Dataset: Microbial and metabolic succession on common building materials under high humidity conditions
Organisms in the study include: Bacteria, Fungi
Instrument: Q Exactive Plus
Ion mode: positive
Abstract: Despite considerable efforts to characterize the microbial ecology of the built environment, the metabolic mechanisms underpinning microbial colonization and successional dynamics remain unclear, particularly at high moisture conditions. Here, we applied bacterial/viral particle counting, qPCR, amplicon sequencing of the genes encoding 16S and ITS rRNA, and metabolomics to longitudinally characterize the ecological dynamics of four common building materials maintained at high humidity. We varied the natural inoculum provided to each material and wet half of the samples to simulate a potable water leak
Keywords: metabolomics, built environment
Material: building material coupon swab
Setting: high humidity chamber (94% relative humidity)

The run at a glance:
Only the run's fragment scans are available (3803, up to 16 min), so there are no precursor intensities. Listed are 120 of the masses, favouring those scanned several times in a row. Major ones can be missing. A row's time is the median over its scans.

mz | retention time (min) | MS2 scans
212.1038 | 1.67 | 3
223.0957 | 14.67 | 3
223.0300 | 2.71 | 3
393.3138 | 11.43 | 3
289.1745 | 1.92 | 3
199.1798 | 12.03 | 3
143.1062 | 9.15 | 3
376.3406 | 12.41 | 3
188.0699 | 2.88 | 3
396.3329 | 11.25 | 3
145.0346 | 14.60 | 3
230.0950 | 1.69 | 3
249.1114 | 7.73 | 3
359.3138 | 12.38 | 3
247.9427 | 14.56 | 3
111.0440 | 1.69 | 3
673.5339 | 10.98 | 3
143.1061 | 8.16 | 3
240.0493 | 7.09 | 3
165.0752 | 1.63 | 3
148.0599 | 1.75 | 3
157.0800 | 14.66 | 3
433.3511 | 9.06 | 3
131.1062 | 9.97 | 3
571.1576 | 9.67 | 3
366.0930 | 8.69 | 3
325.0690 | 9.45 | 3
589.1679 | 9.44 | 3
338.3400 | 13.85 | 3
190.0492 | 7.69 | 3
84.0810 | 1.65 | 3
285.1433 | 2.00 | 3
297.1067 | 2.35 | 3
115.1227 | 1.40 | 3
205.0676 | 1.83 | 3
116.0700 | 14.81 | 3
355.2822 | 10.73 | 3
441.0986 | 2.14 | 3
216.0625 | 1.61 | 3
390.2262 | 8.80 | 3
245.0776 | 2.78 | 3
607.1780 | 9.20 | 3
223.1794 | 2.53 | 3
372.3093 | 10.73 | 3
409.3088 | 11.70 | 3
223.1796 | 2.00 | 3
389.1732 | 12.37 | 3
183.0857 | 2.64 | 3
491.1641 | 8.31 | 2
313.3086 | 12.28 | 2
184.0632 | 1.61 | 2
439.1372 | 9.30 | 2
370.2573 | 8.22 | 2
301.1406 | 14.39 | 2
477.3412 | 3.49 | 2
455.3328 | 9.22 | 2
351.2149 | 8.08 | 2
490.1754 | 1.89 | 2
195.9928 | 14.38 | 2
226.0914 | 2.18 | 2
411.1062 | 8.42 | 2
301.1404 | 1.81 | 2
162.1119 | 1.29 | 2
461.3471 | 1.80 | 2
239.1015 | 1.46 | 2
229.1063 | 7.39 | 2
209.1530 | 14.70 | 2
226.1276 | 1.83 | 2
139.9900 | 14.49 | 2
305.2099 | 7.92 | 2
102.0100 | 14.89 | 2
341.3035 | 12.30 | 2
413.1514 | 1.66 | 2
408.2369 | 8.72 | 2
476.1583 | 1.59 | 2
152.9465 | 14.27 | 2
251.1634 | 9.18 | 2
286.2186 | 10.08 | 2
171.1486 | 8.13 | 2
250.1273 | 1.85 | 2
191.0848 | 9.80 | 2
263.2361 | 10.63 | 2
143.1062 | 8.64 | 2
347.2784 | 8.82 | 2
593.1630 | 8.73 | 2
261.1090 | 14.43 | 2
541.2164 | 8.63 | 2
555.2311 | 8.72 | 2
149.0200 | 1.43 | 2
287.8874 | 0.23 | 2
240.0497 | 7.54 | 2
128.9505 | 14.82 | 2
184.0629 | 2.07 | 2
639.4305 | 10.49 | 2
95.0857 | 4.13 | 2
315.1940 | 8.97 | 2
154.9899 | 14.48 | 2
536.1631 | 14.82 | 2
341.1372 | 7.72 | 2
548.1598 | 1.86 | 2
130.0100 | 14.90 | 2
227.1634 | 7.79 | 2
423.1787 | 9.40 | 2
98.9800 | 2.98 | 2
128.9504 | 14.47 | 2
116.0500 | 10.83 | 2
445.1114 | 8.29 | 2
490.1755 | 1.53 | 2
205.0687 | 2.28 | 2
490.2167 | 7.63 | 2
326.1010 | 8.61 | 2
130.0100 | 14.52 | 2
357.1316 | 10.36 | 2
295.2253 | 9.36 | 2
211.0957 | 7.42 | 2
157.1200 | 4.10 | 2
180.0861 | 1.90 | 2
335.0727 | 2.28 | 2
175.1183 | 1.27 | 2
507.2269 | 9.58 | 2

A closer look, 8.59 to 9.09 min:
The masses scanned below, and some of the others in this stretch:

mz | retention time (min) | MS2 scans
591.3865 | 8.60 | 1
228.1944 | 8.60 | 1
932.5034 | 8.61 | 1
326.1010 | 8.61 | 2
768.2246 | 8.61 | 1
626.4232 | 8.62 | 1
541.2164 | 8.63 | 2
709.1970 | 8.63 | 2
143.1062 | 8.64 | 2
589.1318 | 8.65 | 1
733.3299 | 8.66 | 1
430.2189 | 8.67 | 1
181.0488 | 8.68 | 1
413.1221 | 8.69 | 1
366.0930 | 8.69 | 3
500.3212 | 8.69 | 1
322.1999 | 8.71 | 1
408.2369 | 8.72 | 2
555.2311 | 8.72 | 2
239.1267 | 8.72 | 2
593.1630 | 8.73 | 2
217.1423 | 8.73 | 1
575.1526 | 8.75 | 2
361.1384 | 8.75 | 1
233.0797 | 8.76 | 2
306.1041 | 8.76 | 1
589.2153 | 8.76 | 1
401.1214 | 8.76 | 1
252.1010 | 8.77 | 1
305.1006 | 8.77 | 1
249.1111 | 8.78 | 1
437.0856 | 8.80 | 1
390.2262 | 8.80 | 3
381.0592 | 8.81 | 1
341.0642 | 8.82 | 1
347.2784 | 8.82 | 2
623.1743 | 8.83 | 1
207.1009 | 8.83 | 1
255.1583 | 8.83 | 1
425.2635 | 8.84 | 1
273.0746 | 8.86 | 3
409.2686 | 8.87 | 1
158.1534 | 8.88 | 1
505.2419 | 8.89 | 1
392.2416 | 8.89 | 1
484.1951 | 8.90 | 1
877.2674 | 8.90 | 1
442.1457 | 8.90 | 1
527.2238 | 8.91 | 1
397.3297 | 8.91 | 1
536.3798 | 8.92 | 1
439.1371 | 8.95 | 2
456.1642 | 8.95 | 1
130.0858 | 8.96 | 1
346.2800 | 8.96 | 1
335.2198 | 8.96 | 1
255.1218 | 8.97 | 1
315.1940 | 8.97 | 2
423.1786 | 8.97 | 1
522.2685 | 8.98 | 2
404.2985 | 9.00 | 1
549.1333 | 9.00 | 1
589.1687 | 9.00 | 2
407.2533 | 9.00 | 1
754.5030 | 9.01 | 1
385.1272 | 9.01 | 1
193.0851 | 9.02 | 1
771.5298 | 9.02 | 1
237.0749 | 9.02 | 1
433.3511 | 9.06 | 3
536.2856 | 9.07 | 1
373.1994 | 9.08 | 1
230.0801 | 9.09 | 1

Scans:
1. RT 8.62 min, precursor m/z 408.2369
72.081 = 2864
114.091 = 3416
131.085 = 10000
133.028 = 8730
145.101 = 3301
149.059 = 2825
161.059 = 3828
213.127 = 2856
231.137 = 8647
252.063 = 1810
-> [M+H]+ of Berkedrimane B (C22H33NO6); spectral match. N(C(C)=O)C(C(=O)OC1CCC(C)(C)C2CC=C3C(=O)OCC3(O)C12C)C(C)C. Class: Organoheterocyclic compounds / Naphthofurans.
Peak formulas, by exact mass: m/z 72.081 C4H10N+ valine immonium | m/z 114.091 C6H12NO+ | m/z 131.085 C10H11+ | m/z 133.028 C8H5O2+ | m/z 145.101 C11H13+ | m/z 149.059 C9H9O2+ | m/z 161.059 C10H9O2+ | m/z 213.127 C15H17O+ (loss of C7H17NO5) | m/z 231.137 C15H19O2+ (loss of C7H15NO4)

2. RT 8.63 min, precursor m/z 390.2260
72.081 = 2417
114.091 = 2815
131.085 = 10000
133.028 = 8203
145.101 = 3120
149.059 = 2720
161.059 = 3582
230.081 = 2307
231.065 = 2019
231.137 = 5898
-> Composition C22H32NO5+; not identified further. (p = 1.00). Class: Naphthofurans.
Peak formulas, by exact mass: m/z 72.081 C4H10N+ | m/z 114.091 C6H12NO+ | m/z 131.085 C10H11+ | m/z 133.028 C8H5O2+ | m/z 145.101 C11H13+ | m/z 149.059 C9H9O2+ | m/z 161.059 C10H9O2+ | m/z 230.081 C13H12NO3+ (loss of C9H20O2) | m/z 231.065 C13H11O4+ (loss of C9H21NO) | m/z 231.137 C15H19O2+ (loss of C7H13NO3)

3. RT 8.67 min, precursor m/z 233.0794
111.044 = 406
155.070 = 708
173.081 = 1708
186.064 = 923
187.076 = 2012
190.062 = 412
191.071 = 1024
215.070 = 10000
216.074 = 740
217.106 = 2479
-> Composition C13H13O4+; not identified further. (p = 0.98).
Peak formulas, by exact mass: m/z 111.044 C6H7O2+ (loss of C7H6O2) | m/z 187.076 C12H11O2+ (loss of CH2O2) | m/z 191.071 C11H11O3+ (loss of C2H2O) | m/z 215.070 C13H11O3+ (loss of H2O)

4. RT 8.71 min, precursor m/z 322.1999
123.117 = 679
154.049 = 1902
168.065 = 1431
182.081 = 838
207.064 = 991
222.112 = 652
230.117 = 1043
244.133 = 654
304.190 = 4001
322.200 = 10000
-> Tentatively CCC1Oc2ccn(OC)c(=O)c2C2C(C)CC(C)C(O)C12C or a related isomer (C18H27NO4, [M+H]+). (p = 0.50).
Structure candidates for C18H27NO4 [M+H]+, most likely first: CCC1Oc2ccn(OC)c(=O)c2C2C(C)CC(C)C(O)C12C: 25% | none of these: 75%
Peak formulas, by exact mass: m/z 123.117 C9H15+ (loss of C9H13NO4) | m/z 154.049 C7H8NO3+ (loss of C11H20O) | m/z 168.065 C8H10NO3+ (loss of C10H18O) | m/z 182.081 C9H12NO3+ (loss of C9H16O) | m/z 207.064 C11H11O4+ (loss of C7H17N) | m/z 222.112 C12H16NO3+ (loss of C6H12O) | m/z 244.133 C15H18NO2+ | m/z 304.190 C18H26NO3+ (loss of H2O) | m/z 322.200 C18H28NO4+ (precursor)

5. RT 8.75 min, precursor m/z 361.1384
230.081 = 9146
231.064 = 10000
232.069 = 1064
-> Likely formula C18H17NO6 ([M+NH4]+, ion C18H21N2O6+). (p = 0.71).
Structure candidates for C18H17NO6 [M+NH4]+, most likely first: Pestalamide A, CC(CC(=O)NC(=O)c1coc(Cc2ccccc2)cc1=O)C(=O)O: 39% | none of these: 61%
Peak formulas, by exact mass: m/z 230.081 C13H12NO3+ (loss of C5H9NO3) | m/z 231.064 C13H11O4+ (loss of C5H10N2O2)

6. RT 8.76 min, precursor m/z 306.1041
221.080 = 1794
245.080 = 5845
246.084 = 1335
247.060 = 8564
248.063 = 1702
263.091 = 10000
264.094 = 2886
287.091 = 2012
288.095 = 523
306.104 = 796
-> Likely formula C16H16O6 ([M+H]+, ion C16H17O6+). What was isolated is the M+1 isotope of that ion. (p = 0.89)

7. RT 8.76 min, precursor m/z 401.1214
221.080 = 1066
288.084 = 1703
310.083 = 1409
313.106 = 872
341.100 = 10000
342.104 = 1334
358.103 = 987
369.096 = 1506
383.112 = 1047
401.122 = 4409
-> Tentative composition C21H21O8+. (p = 0.90).
Peak formulas, by exact mass: m/z 221.080 C12H13O4+ (loss of C9H8O4) | m/z 288.084 C12H16O8+• | m/z 310.083 C18H14O5+• | m/z 313.106 C18H17O5+ (loss of C3H4O3) | m/z 341.100 C19H17O6+ (loss of C2H4O2) | m/z 369.096 C20H17O7+ (loss of CH4O) | m/z 383.112 C21H19O7+ (loss of H2O) | m/z 401.122 C21H21O8+ (precursor)

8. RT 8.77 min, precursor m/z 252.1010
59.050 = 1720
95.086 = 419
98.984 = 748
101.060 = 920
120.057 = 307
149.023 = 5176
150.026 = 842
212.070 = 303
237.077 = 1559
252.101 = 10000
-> Tentative composition C16H14NO2+. This ion alone may not settle the call.

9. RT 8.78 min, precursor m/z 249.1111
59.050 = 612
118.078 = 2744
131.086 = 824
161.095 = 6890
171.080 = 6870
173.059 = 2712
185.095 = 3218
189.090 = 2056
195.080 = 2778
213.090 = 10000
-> Likely formula C14H16O4 ([M+H]+, ion C14H17O4+). (p = 0.97). Class: Benzopyrans.
Peak formulas, by exact mass: m/z 59.050 C3H7O+ (loss of C11H10O3) | m/z 118.078 C9H10+• | m/z 131.086 C10H11+ (loss of C4H6O4) | m/z 161.095 C11H13O+ (loss of C3H4O3) | m/z 171.080 C12H11O+ (loss of C2H6O3) | m/z 173.059 C11H9O2+ (loss of C3H8O2) | m/z 185.095 C13H13O+ (loss of CH2O2 + H2O) | m/z 189.090 C12H13O2+ (loss of C2H4O2) | m/z 195.080 C14H11O+ (loss of 3 H2O) | m/z 213.090 C14H13O2+ (loss of 2 H2O)

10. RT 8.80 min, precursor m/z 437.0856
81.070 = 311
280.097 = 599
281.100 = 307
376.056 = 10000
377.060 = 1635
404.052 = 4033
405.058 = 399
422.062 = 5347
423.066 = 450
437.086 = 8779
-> Likely formula C23H16O9 ([M+H]+, ion C23H17O9+). (p = 0.78).
Structure candidates for C23H16O9 [M+H]+, most likely first: COc1c(O)ccc2c1Oc1c(ccc(O)c1OC)C21OC(=O)c2ccc(C(=O)O)cc21: 12% | COc1c2oc3c(OC)c(O)ccc3c(-c3cc(C(=O)O)ccc3C(=O)O)c-2ccc1=O: 4% | COc1cc2c(cc1O)Oc1cc(O)c(OC)cc1C21OC(=O)c2ccc(C(=O)O)cc21: 3% | COc1cc2c(cc1O)Oc1cc(O)c(OC)cc1C21OC(=O)c2c(C(=O)O)cccc21: 3% | none of these: 78%
Peak formulas, by exact mass: m/z 376.056 C21H12O7+• | m/z 404.052 C22H12O8+• | m/z 422.062 C22H14O9+• | m/z 437.086 C23H17O9+ (precursor)

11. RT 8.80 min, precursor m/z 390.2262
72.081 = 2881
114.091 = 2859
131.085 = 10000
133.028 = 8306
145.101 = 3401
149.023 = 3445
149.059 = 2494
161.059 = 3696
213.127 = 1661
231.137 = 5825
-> Composition C22H32NO5+; not identified further. (p = 1.00). Class: Naphthofurans.
Peak formulas, by exact mass: m/z 72.081 C4H10N+ | m/z 114.091 C6H12NO+ | m/z 131.085 C10H11+ | m/z 133.028 C8H5O2+ | m/z 145.101 C11H13+ | m/z 149.023 C8H5O3+ | m/z 149.059 C9H9O2+ | m/z 161.059 C10H9O2+ | m/z 213.127 C15H17O+ (loss of C7H15NO4) | m/z 231.137 C15H19O2+ (loss of C7H13NO3)

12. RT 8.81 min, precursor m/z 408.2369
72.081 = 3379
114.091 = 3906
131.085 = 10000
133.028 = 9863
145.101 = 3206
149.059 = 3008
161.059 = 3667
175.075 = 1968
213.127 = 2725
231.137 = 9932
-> Likely formula C22H33NO6 ([M+H]+, ion C22H34NO6+). (p = 0.98). Class: Naphthofurans.
Structure candidates for C22H33NO6 [M+H]+, most likely first: Berkedrimane B, CC(=O)NC(C(=O)OC1CCC(C)(C)C2CC=C3C(=O)OCC3(O)C12C)C(C)C: 46% | Minioluteumide D, CC(=O)NC(C(=O)OC1CCC(C)(C)C2CC(O)C3=C(COC3=O)C12C)C(C)C: 8% | none of these: 46%
Peak formulas, by exact mass: m/z 72.081 C4H10N+ | m/z 114.091 C6H12NO+ | m/z 131.085 C10H11+ | m/z 133.028 C8H5O2+ | m/z 145.101 C11H13+ | m/z 149.059 C9H9O2+ | m/z 161.059 C10H9O2+ | m/z 175.075 C11H11O2+ | m/z 213.127 C15H17O+ (loss of C7H17NO5) | m/z 231.137 C15H19O2+ (loss of C7H15NO4)

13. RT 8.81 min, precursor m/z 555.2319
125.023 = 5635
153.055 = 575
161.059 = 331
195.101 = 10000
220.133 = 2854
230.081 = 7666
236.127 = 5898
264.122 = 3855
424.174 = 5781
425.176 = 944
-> Low-mass fragments fit 153.055 C8H9O3+. Formula candidates: C29H35N2O9+, score 0.11. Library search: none.

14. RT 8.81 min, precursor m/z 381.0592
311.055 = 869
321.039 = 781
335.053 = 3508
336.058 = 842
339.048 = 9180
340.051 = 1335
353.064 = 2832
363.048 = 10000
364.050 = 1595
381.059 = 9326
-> Composition C20H13O8+; not identified further. (p = 1.00).
Peak formulas, by exact mass: m/z 311.055 C17H11O6+ (loss of C3H2O2) | m/z 335.053 C19H11O6+ (loss of CH2O2) | m/z 339.048 C18H11O7+ (loss of C2H2O) | m/z 353.064 C19H13O7+ (loss of CO) | m/z 363.048 C20H11O7+ (loss of H2O) | m/z 381.059 C20H13O8+ (precursor)

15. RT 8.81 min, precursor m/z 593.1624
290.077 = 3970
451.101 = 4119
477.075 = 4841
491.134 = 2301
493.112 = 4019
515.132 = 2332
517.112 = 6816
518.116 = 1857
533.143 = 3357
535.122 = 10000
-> Likely formula C31H28O12 ([M+H]+, ion C31H29O12+). (p = 0.99). Class: Naphthopyrans.
Structure candidates for C31H28O12 [M+H]+, most likely first: aurasperone C, COc1cc(OC)c2c(O)c3c(c(-c4c(O)cc5cc6c(c(O)c5c4OC)C(=O)CC(C)(O)O6)c2c1)OC(C)(O)CC3=O: 43% | none of these: 57%
Peak formulas, by exact mass: m/z 290.077 C15H14O6+• | m/z 451.101 C24H19O9+ (loss of C7H10O3) | m/z 491.134 C27H23O9+ (loss of C4H6O3) | m/z 493.112 C26H21O10+ (loss of C5H8O2) | m/z 515.132 C29H23O9+ (loss of C2H6O3) | m/z 517.112 C28H21O10+ (loss of C3H8O2) | m/z 533.143 C29H25O10+ (loss of C2H4O2) | m/z 535.122 C28H23O11+ (loss of C3H6O)

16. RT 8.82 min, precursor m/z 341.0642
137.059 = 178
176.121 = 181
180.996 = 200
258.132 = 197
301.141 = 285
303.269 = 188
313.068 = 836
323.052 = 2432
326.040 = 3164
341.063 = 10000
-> Tentative composition C18H13O7+.

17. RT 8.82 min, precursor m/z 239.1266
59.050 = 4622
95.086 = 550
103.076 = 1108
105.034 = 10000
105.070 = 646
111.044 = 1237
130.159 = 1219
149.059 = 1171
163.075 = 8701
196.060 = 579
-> Likely formula C13H18O4 ([M+H]+, ion C13H19O4+). (p = 0.97).
Structure candidates for C13H18O4 [M+H]+, most likely first: 2-[2-(2-methoxyethoxy)ethoxy]-1-phenylethanone, COCCOCCOCC(=O)c1ccccc1: 14% | 1-(2-hydroxypropoxy)propan-2-yl benzoate, CC(O)COCC(C)OC(=O)c1ccccc1: 9% | none of these: 77%
Peak formulas, by exact mass: m/z 59.050 C3H7O+ (loss of C10H12O3) | m/z 95.086 C7H11+ (loss of C6H8O4) | m/z 103.076 C5H11O2+ (loss of C8H8O2) | m/z 105.034 C7H5O+ (loss of C6H14O3) | m/z 105.070 C8H9+ (loss of C5H10O4) | m/z 111.044 C6H7O2+ (loss of C7H12O2) | m/z 149.059 C9H9O2+ (loss of C4H10O2) | m/z 163.075 C10H11O2+ (loss of C3H8O2)

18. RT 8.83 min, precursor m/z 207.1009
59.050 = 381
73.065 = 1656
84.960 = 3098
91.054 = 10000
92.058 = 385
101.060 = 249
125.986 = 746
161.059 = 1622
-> Composition C12H15O3+; not identified further. (p = 0.99).
Structure candidates for C12H14O3 [M+H]+, most likely first: 4-hydroxybut-2-enyl 2-phenylacetate, O=C(Cc1ccccc1)OCC=CCO: 39% | none of these: 61%
Peak formulas, by exact mass: m/z 73.065 C4H9O+ (loss of C8H6O2) | m/z 91.054 C7H7+ (loss of C5H8O3) | m/z 161.059 C10H9O2+ (loss of C2H6O)

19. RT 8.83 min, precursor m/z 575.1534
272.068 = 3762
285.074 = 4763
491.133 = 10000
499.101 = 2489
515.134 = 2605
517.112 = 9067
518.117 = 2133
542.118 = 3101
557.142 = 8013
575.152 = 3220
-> Elutes with scan 15, and the two masses fit one molecule, C31H28O12, as [M+H]+ there and [M+H-H2O]+ here. That would make the ion C31H27O11+.
Structure candidates for C31H26O11 [M+H]+, most likely first: COc1cc(OC)c2c(O)c3c(c(-c4c(O)cc5cc(O)c6c(=O)cc(C)oc6c5c4OC)c2c1)OC(C)(O)CC3=O: 6% | Aurasperone F, COc1cc(OC)c2c(O)c3c(=O)cc(C)oc3c(-c3c(O)cc4cc5c(c(O)c4c3OC)C(=O)CC(C)(O)O5)c2c1: 5% | none of these: 89%
Peak formulas, by exact mass: m/z 272.068 C15H12O5+• | m/z 285.074 C16H13O5+ | m/z 491.133 C27H23O9+ (loss of C4H4O2) | m/z 499.101 C28H19O9+ (loss of C3H8O2) | m/z 515.134 C29H23O9+ (loss of C2H4O2) | m/z 517.112 C28H21O10+ (loss of C3H6O) | m/z 542.118 C30H22O10+• | m/z 557.142 C31H25O10+ (loss of H2O) | m/z 575.152 C31H27O11+ (precursor)

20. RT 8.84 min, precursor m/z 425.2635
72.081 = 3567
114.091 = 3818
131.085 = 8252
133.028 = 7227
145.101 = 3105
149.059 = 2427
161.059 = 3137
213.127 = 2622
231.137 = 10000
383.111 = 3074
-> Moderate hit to Berkedrimane B, O=C(OC1CCC(C)(C)C2CC=C3C(=O)OCC3(O)C12C)C(NC(C)=O)C(C)C; C22H33NO6 as [M+NH4]+. The formula is firmer than the structure. Belongs to Naphthofurans.
Peak formulas, by exact mass: m/z 72.081 C4H10N+ | m/z 114.091 C6H12NO+ | m/z 131.085 C10H11+ | m/z 133.028 C8H5O2+ | m/z 145.101 C11H13+ | m/z 149.059 C9H9O2+ | m/z 161.059 C10H9O2+ | m/z 213.127 C15H17O+ | m/z 231.137 C15H19O2+ (loss of C7H18N2O4)

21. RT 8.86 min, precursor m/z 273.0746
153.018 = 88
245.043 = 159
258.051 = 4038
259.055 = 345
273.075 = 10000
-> Likely formula C15H12O5 ([M+H]+, ion C15H13O5+). (p = 0.98).
Peak formulas, by exact mass: m/z 258.051 C14H10O5+• | m/z 273.075 C15H13O5+ (precursor)

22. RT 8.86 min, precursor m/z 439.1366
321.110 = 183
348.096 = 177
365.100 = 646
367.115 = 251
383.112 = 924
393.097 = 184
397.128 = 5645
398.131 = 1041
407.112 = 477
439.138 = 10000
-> Composition C24H23O8+; not identified further. (p = 1.00). Class: Coumarins and derivatives.
Peak formulas, by exact mass: m/z 365.100 C21H17O6+ (loss of C3H6O2) | m/z 367.115 C21H19O6+ (loss of C3H4O2) | m/z 383.112 C21H19O7+ (loss of C3H4O) | m/z 397.128 C22H21O7+ (loss of C2H2O) | m/z 407.112 C23H19O7+ (loss of CH4O) | m/z 439.138 C24H23O8+ (precursor)

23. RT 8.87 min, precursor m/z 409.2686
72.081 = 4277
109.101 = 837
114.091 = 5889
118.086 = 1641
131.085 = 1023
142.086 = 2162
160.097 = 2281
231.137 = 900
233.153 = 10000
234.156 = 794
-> Likely formula C22H33NO5 ([M+NH4]+, ion C22H37N2O5+). (p = 0.98).
Structure candidates for C22H33NO5 [M+NH4]+, most likely first: Purpuride, CC(=O)NC(C(=O)OC1CCC(C)(C)C2CCC3=C(COC3=O)C12C)C(C)C: 24% | none of these: 76%
Peak formulas, by exact mass: m/z 72.081 C4H10N+ | m/z 109.101 C8H13+ | m/z 114.091 C6H12NO+ | m/z 118.086 C5H12NO2+ | m/z 131.085 C10H11+ | m/z 142.086 C7H12NO2+ | m/z 160.097 C7H14NO3+ | m/z 231.137 C15H19O2+ (loss of C7H18N2O3) | m/z 233.153 C15H21O2+ (loss of C7H16N2O3)

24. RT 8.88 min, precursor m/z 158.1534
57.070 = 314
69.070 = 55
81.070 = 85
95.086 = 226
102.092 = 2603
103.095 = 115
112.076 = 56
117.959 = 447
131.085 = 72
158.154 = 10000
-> Likely formula C9H19NO ([M+H]+, ion C9H20NO+). (p = 0.96).
Peak formulas, by exact mass: m/z 57.070 C4H9+ (loss of C5H11NO) | m/z 95.086 C7H11+ | m/z 102.092 C5H12NO+ (loss of C4H8) | m/z 158.154 C9H20NO+ (precursor)

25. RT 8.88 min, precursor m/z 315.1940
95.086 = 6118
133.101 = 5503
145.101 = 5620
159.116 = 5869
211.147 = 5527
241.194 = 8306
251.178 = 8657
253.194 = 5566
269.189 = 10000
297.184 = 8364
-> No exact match. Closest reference: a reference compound, CC1(C(=O)O)CCCC2(C)C1CCC13CC(CCC21)C1(CO)OC31 ([M+H-H2O]+ 317.2111), shifted by -2.0157 (-H2). Ion formula C20H27O3+. The formula is firmer than the structure.
Peak formulas, by exact mass: m/z 95.086 C7H11+ | m/z 133.101 C10H13+ (loss of C10H14O3) | m/z 145.101 C11H13+ (loss of C9H14O3) | m/z 159.116 C12H15+ (loss of C8H12O3) | m/z 211.147 C16H19+ (loss of C4H8O3) | m/z 241.194 C18H25+ (loss of C2H2O3) | m/z 251.178 C19H23+ (loss of CH2O2 + H2O) | m/z 253.194 C19H25+ (loss of CH2O3) | m/z 269.189 C19H25O+ (loss of CH2O2) | m/z 297.184 C20H25O2+ (loss of H2O)

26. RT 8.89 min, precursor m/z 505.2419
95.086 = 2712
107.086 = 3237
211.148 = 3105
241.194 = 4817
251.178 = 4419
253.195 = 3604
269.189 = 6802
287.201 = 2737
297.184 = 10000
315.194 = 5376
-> Tentative composition C27H37O9+. (p = 0.63).
Peak formulas, by exact mass: m/z 95.086 C7H11+ | m/z 107.086 C8H11+ | m/z 211.148 C16H19+ | m/z 241.194 C18H25+ | m/z 251.178 C19H23+ | m/z 253.195 C19H25+ | m/z 269.189 C19H25O+ | m/z 287.201 C19H27O2+ | m/z 297.184 C20H25O2+ | m/z 315.194 C20H27O3+ (loss of C7H10O6)

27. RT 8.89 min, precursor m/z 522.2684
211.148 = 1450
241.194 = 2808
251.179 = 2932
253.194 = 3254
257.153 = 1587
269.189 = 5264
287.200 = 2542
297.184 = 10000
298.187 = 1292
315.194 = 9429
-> Likely formula C27H36O9 ([M+NH4]+, ion C27H40NO9+). (p = 0.76).
Peak formulas, by exact mass: m/z 211.148 C16H19+ | m/z 241.194 C18H25+ | m/z 251.179 C19H23+ | m/z 253.194 C19H25+ | m/z 257.153 C17H21O2+ | m/z 269.189 C19H25O+ | m/z 287.200 C19H27O2+ | m/z 297.184 C20H25O2+ | m/z 315.194 C20H27O3+

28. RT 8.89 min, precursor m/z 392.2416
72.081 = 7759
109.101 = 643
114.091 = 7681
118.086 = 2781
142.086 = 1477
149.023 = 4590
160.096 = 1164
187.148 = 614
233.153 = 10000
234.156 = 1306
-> Elutes with scan 23, and together they fit one molecule, C22H33NO5, as [M+NH4]+ there and [M+H]+ here. The ion is then C22H34NO5+.
Structure candidates for C22H33NO5 [M+H]+, most likely first: Berkedrimane A, CC(=O)NC(C(=O)OC1CCC(C)(C)C2CC=C3C(=O)OCC3C12C)C(C)C: 24% | none of these: 76%
Peak formulas, by exact mass: m/z 72.081 C4H10N+ | m/z 109.101 C8H13+ | m/z 114.091 C6H12NO+ | m/z 118.086 C5H12NO2+ | m/z 142.086 C7H12NO2+ | m/z 149.023 C8H5O3+ | m/z 160.096 C7H14NO3+ | m/z 187.148 C14H19+ | m/z 233.153 C15H21O2+ (loss of C7H13NO3)

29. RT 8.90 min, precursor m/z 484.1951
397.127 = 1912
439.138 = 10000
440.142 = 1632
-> Neutral losses: C2H7N to 439.138. Formula candidates: C24H31NNaO8+, score 0.10. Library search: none.

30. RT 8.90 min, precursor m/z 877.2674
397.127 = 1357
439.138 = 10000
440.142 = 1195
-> Likely formula C24H22O8 ([2M+H]+, ion C48H45O16+). This ion alone may not settle the call. (p = 0.81).
Peak formulas, by exact mass: m/z 397.127 C22H21O7+ | m/z 439.138 C24H23O8+

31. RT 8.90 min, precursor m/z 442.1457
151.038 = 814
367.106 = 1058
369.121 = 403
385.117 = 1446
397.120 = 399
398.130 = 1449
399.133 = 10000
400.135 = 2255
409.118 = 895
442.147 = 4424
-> Formula candidates: C21H25NNaO8+, score 0.18. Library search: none.

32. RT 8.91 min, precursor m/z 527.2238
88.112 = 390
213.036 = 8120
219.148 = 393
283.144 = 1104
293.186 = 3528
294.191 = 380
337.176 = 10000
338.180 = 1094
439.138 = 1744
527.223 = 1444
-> Comes out with scan 27, and together they fit one molecule, C27H36O9, as [M+NH4]+ there and [M+Na]+ here. That would make the ion C27H36NaO9+.
Peak formulas, by exact mass: m/z 213.036 C7H10NaO6+ | m/z 293.186 C19H26NaO+ | m/z 337.176 C20H26NaO3+ (loss of C7H10O6) | m/z 439.138 C22H24NaO8+ (loss of C5H12O) | m/z 527.223 C27H36NaO9+ (precursor)

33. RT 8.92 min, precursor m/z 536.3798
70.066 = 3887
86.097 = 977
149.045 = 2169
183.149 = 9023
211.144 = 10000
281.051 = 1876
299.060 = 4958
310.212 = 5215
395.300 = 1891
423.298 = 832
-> Low-mass fragments fit 86.097 C5H12N+, 70.066 C4H8N+. No formula scored well. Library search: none.

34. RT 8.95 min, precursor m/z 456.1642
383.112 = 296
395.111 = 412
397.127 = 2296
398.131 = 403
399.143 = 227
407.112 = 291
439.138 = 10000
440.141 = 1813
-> Appears at about the same time as scan 30, and together they fit one molecule, C24H22O8, as [2M+H]+ there and [M+NH4]+ here. So this ion is probably C24H26NO8+.
Peak formulas, by exact mass: m/z 395.111 C22H19O7+ (loss of C2H7NO) | m/z 397.127 C22H21O7+ (loss of C2H5NO) | m/z 439.138 C24H23O8+ (loss of NH3)

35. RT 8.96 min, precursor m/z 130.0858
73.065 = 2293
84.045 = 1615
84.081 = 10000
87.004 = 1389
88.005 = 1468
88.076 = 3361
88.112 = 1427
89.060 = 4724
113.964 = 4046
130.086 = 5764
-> Composition C6H12NO2+; not identified further. (p = 1.00). Class: Carboxylic acids and derivatives.
Peak formulas, by exact mass: m/z 73.065 C4H9O+ (loss of C2H3NO) | m/z 84.045 C4H6NO+ (loss of C2H6O) | m/z 84.081 C5H10N+ (loss of CH2O2) | m/z 88.076 C4H10NO+ (loss of C2H2O) | m/z 89.060 C4H9O2+ (loss of C2H3N) | m/z 130.086 C6H12NO2+ (precursor)

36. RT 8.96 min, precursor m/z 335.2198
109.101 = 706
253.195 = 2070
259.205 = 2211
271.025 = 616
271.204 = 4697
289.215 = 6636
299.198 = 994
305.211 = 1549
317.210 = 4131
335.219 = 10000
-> Likely formula C20H30O4 ([M+H]+, ion C20H31O4+). (p = 0.91).
Structure candidates for C20H30O4 [M+H]+, most likely first: C=CC1(C)CC(O)C2(CCC3C(C)(C(=O)O)CCCC3(C)C2=O)C1: 21% | CC12CCOC1C1C(=O)CC3C(C)(C(=O)O)CCCC3(C)C1CC2: 9% | CC1(C2CO2)CC2CCC3C(C)(C(=O)O)CCCC3(C)C23OC3C1: 7% | none of these: 63%
Peak formulas, by exact mass: m/z 109.101 C8H13+ | m/z 253.195 C19H25+ | m/z 259.205 C18H27O+ (loss of C2H4O3) | m/z 271.204 C19H27O+ (loss of CH2O2 + H2O) | m/z 289.215 C19H29O2+ (loss of CH2O2) | m/z 305.211 C19H29O3+ (loss of CH2O) | m/z 317.210 C20H29O3+ (loss of H2O) | m/z 335.219 C20H31O4+ (precursor)

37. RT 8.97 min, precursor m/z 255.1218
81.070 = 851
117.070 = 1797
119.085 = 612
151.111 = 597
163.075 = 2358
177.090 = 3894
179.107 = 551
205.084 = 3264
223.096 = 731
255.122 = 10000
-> Likely formula C13H18O5 ([M+H]+, ion C13H19O5+). (p = 0.92).
Peak formulas, by exact mass: m/z 81.070 C6H9+ (loss of C7H10O5) | m/z 117.070 C9H9+ (loss of C4H10O5) | m/z 119.085 C9H11+ (loss of C4H8O5) | m/z 151.111 C10H15O+ (loss of C3H4O4) | m/z 163.075 C10H11O2+ (loss of C3H8O3) | m/z 177.090 C11H13O2+ (loss of C2H6O3) | m/z 179.107 C11H15O2+ (loss of C2H4O3) | m/z 223.096 C12H15O4+ (loss of CH4O) | m/z 255.122 C13H19O5+ (precursor)

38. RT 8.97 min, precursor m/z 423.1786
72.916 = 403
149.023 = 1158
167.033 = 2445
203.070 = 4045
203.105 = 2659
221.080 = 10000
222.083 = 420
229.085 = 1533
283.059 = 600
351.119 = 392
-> Composition C25H27O6+; not identified further. (p = 0.93).
Peak formulas, by exact mass: m/z 149.023 C8H5O3+ | m/z 167.033 C8H7O4+ | m/z 203.070 C12H11O3+ | m/z 203.105 C13H15O2+ | m/z 221.080 C12H13O4+ | m/z 229.085 C14H13O3+ (loss of C11H14O3) | m/z 283.059 C16H11O5+ (loss of C9H16O)

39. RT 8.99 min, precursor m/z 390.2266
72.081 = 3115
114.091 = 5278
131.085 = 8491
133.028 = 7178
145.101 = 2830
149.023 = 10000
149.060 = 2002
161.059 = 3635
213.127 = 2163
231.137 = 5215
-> Appears at about the same time as scan 20, and together they fit one molecule, C22H33NO6, as [M+NH4]+ there and [M+H-H2O]+ here. That would make the ion C22H32NO5+.
Peak formulas, by exact mass: m/z 72.081 C4H10N+ | m/z 114.091 C6H12NO+ | m/z 131.085 C10H11+ | m/z 133.028 C8H5O2+ | m/z 145.101 C11H13+ | m/z 149.023 C8H5O3+ | m/z 149.060 C9H9O2+ | m/z 161.059 C10H9O2+ | m/z 213.127 C15H17O+ (loss of C7H15NO4) | m/z 231.137 C15H19O2+ (loss of C7H13NO3)

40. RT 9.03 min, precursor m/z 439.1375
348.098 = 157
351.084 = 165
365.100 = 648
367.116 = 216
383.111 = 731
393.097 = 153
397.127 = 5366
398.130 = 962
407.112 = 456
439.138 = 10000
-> Elutes with scan 30, and together they fit one molecule, C24H22O8, as [2M+H]+ there and [M+H]+ here. So this ion is probably C24H23O8+.
Peak formulas, by exact mass: m/z 365.100 C21H17O6+ (loss of C3H6O2) | m/z 367.116 C21H19O6+ (loss of C3H4O2) | m/z 383.111 C21H19O7+ (loss of C3H4O) | m/z 397.127 C22H21O7+ (loss of C2H2O) | m/z 407.112 C23H19O7+ (loss of CH4O) | m/z 439.138 C24H23O8+ (precursor)

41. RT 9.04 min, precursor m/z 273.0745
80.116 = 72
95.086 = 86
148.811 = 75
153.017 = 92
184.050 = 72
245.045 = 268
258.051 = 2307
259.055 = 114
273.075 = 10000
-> Likely formula C15H12O5 ([M+H]+, ion C15H13O5+). (p = 0.98).
Peak formulas, by exact mass: m/z 245.045 C13H9O5+ (loss of C2H4) | m/z 258.051 C14H10O5+• | m/z 273.075 C15H13O5+ (precursor)

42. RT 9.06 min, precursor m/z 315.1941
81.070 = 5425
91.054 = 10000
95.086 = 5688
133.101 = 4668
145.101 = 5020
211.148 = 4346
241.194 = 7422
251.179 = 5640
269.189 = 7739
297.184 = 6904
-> Level 3: related to the [M+H-H2O]+ ion of a known compound, CC1(C(=O)O)CCCC2(C)C1CCC13CC(CCC21)C1(CO)OC31, with -H2 (-2.0157 Da). Ion formula C20H27O3+. The formula is firmer than the structure.
Peak formulas, by exact mass: m/z 81.070 C6H9+ | m/z 91.054 C7H7+ | m/z 95.086 C7H11+ | m/z 133.101 C10H13+ (loss of C10H14O3) | m/z 145.101 C11H13+ (loss of C9H14O3) | m/z 211.148 C16H19+ (loss of C4H8O3) | m/z 241.194 C18H25+ (loss of C2H2O3) | m/z 251.179 C19H23+ (loss of CH2O2 + H2O) | m/z 269.189 C19H25O+ (loss of CH2O2) | m/z 297.184 C20H25O2+ (loss of H2O)

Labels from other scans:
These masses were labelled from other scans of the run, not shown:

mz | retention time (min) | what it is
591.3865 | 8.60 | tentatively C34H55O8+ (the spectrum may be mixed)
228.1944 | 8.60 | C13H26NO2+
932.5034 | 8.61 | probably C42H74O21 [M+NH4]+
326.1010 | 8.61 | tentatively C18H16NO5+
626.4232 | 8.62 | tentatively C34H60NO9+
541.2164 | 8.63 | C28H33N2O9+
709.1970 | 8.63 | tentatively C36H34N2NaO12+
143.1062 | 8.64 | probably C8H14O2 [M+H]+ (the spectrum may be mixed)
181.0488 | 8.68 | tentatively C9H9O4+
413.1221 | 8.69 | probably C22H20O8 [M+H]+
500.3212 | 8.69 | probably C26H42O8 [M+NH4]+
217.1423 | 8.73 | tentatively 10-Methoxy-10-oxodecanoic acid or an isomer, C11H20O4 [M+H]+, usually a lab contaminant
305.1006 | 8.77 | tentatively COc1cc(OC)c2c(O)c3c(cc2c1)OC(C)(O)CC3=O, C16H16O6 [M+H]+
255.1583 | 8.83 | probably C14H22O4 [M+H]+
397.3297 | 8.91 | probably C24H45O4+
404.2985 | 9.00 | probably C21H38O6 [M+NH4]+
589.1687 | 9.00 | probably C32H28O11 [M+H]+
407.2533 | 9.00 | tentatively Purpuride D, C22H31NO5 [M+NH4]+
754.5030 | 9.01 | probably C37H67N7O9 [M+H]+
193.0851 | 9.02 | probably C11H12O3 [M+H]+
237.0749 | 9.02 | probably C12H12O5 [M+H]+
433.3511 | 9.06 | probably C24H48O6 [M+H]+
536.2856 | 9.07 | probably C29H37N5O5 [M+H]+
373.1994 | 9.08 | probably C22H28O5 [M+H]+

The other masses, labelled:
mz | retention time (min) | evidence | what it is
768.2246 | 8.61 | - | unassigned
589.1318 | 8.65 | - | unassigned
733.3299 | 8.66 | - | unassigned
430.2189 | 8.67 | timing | probably [M+Na]+ of the molecule that gives 408.2369 (putatively Berkedrimane B)
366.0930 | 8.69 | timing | probably [M+Na]+ of the molecule that gives 361.1384 (C18H17NO6)
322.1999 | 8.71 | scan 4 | tentatively CCC1Oc2ccn(OC)c(=O)c2C2C(C)CC(C)C(O)C12C or an isomer, C18H27NO4 [M+H]+
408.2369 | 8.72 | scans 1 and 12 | putatively Berkedrimane B, C22H33NO6 [M+H]+
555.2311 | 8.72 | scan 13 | unassigned
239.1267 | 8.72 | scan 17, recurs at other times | probably C13H18O4 [M+H]+ (perhaps background, or a peak's tail)
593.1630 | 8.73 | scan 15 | probably C31H28O12 [M+H]+
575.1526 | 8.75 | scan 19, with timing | probably [M+H-H2O]+ of the molecule that gives 593.1630 (C31H28O12)
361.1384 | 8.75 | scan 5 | probably C18H17NO6 [M+NH4]+
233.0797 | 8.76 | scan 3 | C13H13O4+
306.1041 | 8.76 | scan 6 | perhaps an isotope peak of C16H17O6+
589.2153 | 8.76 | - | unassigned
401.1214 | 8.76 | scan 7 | tentatively C21H21O8+
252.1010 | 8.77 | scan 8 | tentatively C16H14NO2+
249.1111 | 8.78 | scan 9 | probably C14H16O4 [M+H]+
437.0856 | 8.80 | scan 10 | probably C23H16O9 [M+H]+
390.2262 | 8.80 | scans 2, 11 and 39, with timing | probably [M+H-H2O]+ of the molecule that gives 425.2635 (tentatively Berkedrimane B or an isomer)
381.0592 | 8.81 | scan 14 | C20H13O8+
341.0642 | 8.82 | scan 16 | tentatively C18H13O7+
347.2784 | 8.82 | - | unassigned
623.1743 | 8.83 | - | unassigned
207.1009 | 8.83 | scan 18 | C12H15O3+
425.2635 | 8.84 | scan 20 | tentatively Berkedrimane B or an isomer, C22H33NO6 [M+NH4]+
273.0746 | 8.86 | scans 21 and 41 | probably C15H12O5 [M+H]+
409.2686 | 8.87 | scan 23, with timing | probably [M+NH4]+ of the molecule that gives 392.2416 (C22H33NO5)
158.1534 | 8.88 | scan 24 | probably C9H19NO [M+H]+
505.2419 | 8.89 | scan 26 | tentatively C27H37O9+
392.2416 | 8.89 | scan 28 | probably C22H33NO5 [M+H]+
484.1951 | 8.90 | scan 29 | unassigned
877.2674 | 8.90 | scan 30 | probably C24H22O8 [2M+H]+
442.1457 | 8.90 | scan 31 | unassigned
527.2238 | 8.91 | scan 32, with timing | probably [M+Na]+ of the molecule that gives 522.2685 (C27H36O9)
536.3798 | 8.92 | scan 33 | unassigned
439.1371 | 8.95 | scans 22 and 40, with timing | probably [M+H]+ of the molecule that gives 877.2674 (C24H22O8)
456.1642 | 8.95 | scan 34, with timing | probably [M+NH4]+ of the molecule that gives 877.2674 (C24H22O8)
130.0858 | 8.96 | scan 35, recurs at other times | C6H12NO2+ (perhaps background, or a peak's tail)
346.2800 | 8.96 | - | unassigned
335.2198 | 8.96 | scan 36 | probably C20H30O4 [M+H]+
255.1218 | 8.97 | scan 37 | probably C13H18O5 [M+H]+
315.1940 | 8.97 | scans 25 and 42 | C20H27O3+
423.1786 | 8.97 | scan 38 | C25H27O6+
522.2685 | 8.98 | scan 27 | probably C27H36O9 [M+NH4]+
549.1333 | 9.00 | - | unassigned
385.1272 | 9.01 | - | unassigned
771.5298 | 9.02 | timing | probably [M+NH4]+ of the molecule that gives 754.5030 (C37H67N7O9)
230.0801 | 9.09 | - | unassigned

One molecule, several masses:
- At 8.72 min, 2 masses probably come from one molecule, putatively Berkedrimane B (C22H33NO6): 408.2369 [M+H]+ and 430.2189 [M+Na]+.
- At 8.73 min, 2 masses probably come from one molecule, C31H28O12: 593.1630 [M+H]+ and 575.1526 [M+H-H2O]+.
- At 8.75 min, 2 masses probably come from one molecule, C18H17NO6: 361.1384 [M+NH4]+ and 366.0930 [M+Na]+.
- At 8.84 min, 2 masses probably come from one molecule, tentatively Berkedrimane B or an isomer (C22H33NO6): 425.2635 [M+NH4]+ and 390.2262 [M+H-H2O]+.
- At 8.89 min, 2 masses probably come from one molecule, C22H33NO5: 392.2416 [M+H]+ and 409.2686 [M+NH4]+.
- At 8.90 min, 3 masses probably come from one molecule, C24H22O8: 877.2674 [2M+H]+, 439.1371 [M+H]+ and 456.1642 [M+NH4]+.
- At 8.98 min, 2 masses probably come from one molecule, C27H36O9: 522.2685 [M+NH4]+ and 527.2238 [M+Na]+.
- At 9.01 min, 2 masses probably come from one molecule, C37H67N7O9: 754.5030 [M+H]+ and 771.5298 [M+NH4]+.